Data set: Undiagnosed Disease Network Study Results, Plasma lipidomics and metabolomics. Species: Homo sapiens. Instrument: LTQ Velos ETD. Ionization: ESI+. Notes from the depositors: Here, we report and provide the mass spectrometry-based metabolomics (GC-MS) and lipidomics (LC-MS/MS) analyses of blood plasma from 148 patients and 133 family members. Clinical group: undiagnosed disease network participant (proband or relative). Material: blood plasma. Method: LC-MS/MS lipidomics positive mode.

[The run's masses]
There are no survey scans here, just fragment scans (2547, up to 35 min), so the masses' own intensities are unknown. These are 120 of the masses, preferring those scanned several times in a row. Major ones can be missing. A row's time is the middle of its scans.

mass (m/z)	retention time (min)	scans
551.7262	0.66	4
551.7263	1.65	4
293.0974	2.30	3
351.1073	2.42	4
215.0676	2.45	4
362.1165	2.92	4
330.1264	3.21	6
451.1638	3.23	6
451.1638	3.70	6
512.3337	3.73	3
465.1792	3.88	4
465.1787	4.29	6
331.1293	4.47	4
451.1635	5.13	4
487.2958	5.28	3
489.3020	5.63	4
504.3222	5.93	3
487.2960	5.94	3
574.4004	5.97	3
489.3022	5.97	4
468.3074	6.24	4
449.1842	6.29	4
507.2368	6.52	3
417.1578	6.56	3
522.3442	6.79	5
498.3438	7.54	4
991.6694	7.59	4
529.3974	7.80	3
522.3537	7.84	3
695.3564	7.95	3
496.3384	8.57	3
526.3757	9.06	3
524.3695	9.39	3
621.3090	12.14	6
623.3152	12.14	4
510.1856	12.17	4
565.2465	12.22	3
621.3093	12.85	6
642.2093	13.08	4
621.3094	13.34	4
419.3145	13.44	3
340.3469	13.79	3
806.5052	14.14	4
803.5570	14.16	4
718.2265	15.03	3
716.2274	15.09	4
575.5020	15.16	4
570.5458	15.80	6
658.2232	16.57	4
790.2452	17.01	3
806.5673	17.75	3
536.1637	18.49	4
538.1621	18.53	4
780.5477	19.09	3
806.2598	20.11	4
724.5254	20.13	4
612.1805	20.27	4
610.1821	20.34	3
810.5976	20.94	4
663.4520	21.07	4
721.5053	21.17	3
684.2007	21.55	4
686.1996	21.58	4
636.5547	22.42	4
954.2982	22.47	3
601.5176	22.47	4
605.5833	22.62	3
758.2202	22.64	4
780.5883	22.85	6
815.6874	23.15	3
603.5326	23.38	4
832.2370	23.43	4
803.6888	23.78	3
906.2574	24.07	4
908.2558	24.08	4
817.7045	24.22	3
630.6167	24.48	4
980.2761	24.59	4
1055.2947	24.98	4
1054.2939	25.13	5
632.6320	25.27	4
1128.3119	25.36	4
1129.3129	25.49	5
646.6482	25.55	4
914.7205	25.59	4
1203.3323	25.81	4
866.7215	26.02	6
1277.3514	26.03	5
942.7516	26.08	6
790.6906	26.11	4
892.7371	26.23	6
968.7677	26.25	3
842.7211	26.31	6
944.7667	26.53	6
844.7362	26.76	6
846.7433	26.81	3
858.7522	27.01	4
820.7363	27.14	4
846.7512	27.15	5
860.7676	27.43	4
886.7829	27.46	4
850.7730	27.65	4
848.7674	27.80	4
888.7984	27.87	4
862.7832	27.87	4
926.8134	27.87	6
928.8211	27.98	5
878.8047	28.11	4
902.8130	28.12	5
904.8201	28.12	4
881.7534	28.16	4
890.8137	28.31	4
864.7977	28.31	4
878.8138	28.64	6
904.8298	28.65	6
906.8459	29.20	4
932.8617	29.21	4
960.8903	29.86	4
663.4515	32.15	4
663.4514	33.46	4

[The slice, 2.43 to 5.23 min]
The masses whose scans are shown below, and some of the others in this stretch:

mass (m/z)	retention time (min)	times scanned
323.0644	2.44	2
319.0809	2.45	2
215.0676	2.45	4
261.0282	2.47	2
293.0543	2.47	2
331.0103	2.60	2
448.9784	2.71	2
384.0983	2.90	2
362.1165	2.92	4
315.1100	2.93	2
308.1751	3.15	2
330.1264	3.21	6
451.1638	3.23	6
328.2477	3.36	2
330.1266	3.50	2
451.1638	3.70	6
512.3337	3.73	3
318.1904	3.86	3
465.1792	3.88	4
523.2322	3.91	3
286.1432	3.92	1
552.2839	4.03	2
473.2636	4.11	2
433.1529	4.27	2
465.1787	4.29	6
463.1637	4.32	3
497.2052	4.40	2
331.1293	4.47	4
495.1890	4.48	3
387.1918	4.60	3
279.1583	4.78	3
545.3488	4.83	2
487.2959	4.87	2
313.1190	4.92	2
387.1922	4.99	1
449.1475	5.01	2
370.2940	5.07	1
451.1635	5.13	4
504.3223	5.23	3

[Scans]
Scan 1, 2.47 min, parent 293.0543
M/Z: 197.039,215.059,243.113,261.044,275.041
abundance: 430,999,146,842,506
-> Reads as inorganic or metal-containing ion. A better scan would help confirm this.

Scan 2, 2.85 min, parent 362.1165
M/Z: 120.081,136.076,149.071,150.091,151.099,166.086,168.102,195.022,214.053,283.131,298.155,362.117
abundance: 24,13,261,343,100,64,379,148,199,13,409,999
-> Assigned product ions: 298.155 C17H20N3O2+, 168.102 C9H14NO2+, 150.091 C9H12NO+, 149.071 C8H9N2O+. Formula C17H19N3O4S, ion [M+H]+. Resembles Omeprazole sulfone (COc1ccc2[nH]c(S(=O)(=O)Cc3ncc(C)c(OC)c3C)nc2c1) but not peak for peak; possibly an isomer. Belongs to Benzimidazoles.

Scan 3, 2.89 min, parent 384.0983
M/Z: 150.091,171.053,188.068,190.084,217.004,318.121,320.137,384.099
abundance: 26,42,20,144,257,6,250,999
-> Elutes with scan 2, and together they fit one molecule, C17H19N3O4S, as [M+H]+ there and [M+Na]+ here. Fragments: 320.137 C17H19N3NaO2+, 217.004 C8H6N2NaO2S+, 190.084 C9H13NNaO2+. Likely Omeprazole sulfone, COc1ccc2nc(S(=O)(=O)Cc3ncc(C)c(OC)c3C)[nH]c2c1 (C17H19N3O4S, [M+Na]+). Likely class: Benzimidazoles.
Candidates for C17H19N3O4S [M+Na]+, with the chance of each:
- Omeprazole sulfone, COc1ccc2nc(S(=O)(=O)Cc3ncc(C)c(OC)c3C)[nH]c2c1 (0.88)
- 5-hydroxyomeprazole, COc1ccc2nc([S+]([O-])Cc3ncc(CO)c(OC)c3C)[nH]c2c1 (0.05)
- none of these (0.07)

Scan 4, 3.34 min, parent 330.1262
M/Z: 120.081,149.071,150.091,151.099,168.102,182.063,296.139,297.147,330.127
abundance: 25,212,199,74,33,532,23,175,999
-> Fragments: 182.063 C9H12NOS+, 168.102 C9H14NO2+, 150.091 C9H12NO+, 149.071 C8H9N2O+. Level 2: Ufiprazole | C17H19N3O2S | [M+H]+ | COc1ccc2nc(SCc3ncc(C)c(OC)c3C)[nH]c2c1. (Organoheterocyclic compounds > Benzimidazoles)

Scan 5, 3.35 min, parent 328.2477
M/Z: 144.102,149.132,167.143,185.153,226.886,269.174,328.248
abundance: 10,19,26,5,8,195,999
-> Assigned ions: 269.174 C15H25O4+, 167.143 C11H19O+, 149.132 C11H17+, 144.102 C7H14NO2+. Composition C18H34NO4+; not identified further. Likely class: Fatty Acyls.

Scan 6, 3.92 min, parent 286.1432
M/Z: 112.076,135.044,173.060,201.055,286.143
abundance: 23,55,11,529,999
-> Fragment formulas: 201.055 C12H9O3+, 135.044 C8H7O2+, 112.076 C6H10NO+. Composition C17H20NO3+; not identified further. Likely class: Benzodioxoles.

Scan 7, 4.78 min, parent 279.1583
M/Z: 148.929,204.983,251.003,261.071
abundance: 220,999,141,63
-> Ion formula probably C16H23O4+. A better scan would help confirm this. Some main peaks are unassigned, so the spectrum may be mixed.

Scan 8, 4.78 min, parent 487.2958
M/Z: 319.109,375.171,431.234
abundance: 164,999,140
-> Mass differences fit C4H8 to 431.234. Fragments: 431.234 C25H36O4P+, 375.171 C21H28O4P+, 319.109 C17H20O4P+. [M+H]+ of C29H43O4P; best candidate, uncertain: CC(C)(C)c1cc2c(c(C(C)(C)C)c1)OP(=O)(O)Oc1c(cc(C(C)(C)C)cc1C(C)(C)C)C2. Likely class: Organic phosphoric acids and derivatives.
Candidates for C29H43O4P [M+H]+, with the chance of each:
- CC(C)(C)c1cc2c(c(C(C)(C)C)c1)OP(=O)(O)Oc1c(cc(C(C)(C)C)cc1C(C)(C)C)C2 (0.54)
- CC(C)(C)c1ccc2c(C(C)(C)C)c1Cc1c(C(C)(C)C)ccc(c1C(C)(C)C)OP(=O)(O)O2 (0.04)
- COP1(=O)Oc2c(cc(C(C)(C)C)cc2C(C)(C)C)-c2cc(C(C)(C)C)cc(C(C)(C)C)c2O1 (0.04)
- CC(C)(C)c1cc2c(c(C(C)(C)C)c1)Cc1c(cc(C(C)(C)C)cc1C(C)(C)C)OP(=O)(O)O2 (0.04)
- none of these (0.34)

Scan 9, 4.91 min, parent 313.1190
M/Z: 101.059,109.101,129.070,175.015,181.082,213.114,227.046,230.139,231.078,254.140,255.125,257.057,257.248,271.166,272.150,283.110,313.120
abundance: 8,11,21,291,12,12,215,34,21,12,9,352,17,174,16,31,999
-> Mass differences fit C4H8 to 257.057. By mass alone: 129.070 C10H9+. Formula: undetermined. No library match.

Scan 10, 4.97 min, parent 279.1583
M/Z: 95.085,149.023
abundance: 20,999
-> Likely formula C16H22O4 ([M+H]+, ion C16H23O4+). Likely class: Benzene and substituted derivatives.

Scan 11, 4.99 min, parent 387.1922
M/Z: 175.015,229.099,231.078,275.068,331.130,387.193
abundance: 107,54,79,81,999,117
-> Mass differences fit C4H8 to 331.130. Ranked ion formulas (unconfirmed): C19H32O6P+, score 0.48. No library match.

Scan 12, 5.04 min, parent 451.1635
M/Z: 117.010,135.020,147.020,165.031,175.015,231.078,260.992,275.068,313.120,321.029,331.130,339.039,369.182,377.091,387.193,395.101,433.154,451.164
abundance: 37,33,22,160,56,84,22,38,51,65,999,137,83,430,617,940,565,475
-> Mass differences fit H2O to 433.154, C4H8 to 395.101. Ranked ion formulas (unconfirmed): C19H33O8P2+, score 0.59. The first would be C19H32O8P2 as [M+H]+. Assuming C19H33O8P2+: assigned product ions: 433.154 C19H31O7P2+, 395.101 C15H25O8P2+, 377.091 C15H23O7P2+, 165.031 C5H10O4P+. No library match.

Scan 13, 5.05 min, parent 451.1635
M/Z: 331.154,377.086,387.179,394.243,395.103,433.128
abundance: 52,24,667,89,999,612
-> Mass differences fit C4H8 to 395.103. Ranked ion formulas (unconfirmed): C20H27N4O6S+, score 0.29. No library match.

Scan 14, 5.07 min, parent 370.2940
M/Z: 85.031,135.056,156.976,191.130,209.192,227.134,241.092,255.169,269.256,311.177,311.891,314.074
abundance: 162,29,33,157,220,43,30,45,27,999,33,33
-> Ion formula probably C21H40NO4+. A better scan would help confirm this. Some main peaks are unassigned, so the spectrum may be mixed.

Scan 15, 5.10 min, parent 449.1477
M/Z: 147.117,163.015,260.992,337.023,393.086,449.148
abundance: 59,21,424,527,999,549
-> Mass differences fit C4H8 to 393.086. By mass alone: 147.117 C11H15+. Ranked ion formulas (unconfirmed): C19H31O8P2+, score 0.47; C24H27NaO5P+, score 0.12. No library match.

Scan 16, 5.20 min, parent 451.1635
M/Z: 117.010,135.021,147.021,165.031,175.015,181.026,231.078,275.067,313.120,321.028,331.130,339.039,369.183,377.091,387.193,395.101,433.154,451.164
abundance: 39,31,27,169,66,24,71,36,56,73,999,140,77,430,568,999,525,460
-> Mass differences fit H2O to 433.154, C4H8 to 395.101. Ranked ion formulas (unconfirmed): C19H33O8P2+, score 0.58. The first would be C19H32O8P2 as [M+H]+. Assuming C19H33O8P2+: fragments: 433.154 C19H31O7P2+, 395.101 C15H25O8P2+. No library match.

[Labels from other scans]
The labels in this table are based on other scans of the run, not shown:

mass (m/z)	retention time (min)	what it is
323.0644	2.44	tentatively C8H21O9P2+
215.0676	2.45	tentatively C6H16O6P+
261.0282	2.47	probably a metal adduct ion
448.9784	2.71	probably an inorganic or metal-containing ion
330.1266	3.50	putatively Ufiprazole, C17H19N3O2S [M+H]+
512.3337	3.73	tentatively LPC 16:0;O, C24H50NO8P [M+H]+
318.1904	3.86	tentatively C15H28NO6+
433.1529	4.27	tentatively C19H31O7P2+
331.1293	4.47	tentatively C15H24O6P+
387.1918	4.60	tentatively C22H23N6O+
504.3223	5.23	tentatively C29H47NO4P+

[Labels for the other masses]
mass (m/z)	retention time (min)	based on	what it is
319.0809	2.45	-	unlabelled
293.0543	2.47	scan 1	probably an inorganic or metal-containing ion
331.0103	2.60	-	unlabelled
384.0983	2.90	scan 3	likely Omeprazole sulfone, C17H19N3O4S [M+Na]+
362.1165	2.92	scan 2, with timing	probably [M+H]+ of the molecule that gives 384.0983 (likely Omeprazole sulfone)
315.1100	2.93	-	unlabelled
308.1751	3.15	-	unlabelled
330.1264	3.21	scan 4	putatively Ufiprazole, C17H19N3O2S [M+H]+
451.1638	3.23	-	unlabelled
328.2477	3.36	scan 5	C18H34NO4+
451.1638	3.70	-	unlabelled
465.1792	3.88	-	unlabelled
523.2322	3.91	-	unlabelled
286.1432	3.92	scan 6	C17H20NO3+
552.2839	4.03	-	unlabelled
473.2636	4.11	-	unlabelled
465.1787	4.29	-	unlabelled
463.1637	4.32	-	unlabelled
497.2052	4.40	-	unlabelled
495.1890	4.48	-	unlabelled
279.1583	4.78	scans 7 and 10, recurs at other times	probably C16H22O4 [M+H]+ (perhaps background, or a peak's tail)
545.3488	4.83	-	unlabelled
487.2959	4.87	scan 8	tentatively CC(C)(C)c1cc2c(c(C(C)(C)C)c1)OP(=O)(O)Oc1c(cc(C(C)(C)C)cc1C(C)(C)C)C2, C29H43O4P [M+H]+, usually a lab contaminant
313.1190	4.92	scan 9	unlabelled
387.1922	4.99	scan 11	unlabelled
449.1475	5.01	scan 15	unlabelled
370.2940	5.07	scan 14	tentatively C21H40NO4+ (the spectrum may be mixed)
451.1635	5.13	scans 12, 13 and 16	unlabelled

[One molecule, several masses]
- At 2.90 min, 2 masses probably come from one molecule, likely Omeprazole sulfone (C17H19N3O4S): 384.0983 [M+Na]+ and 362.1165 [M+H]+.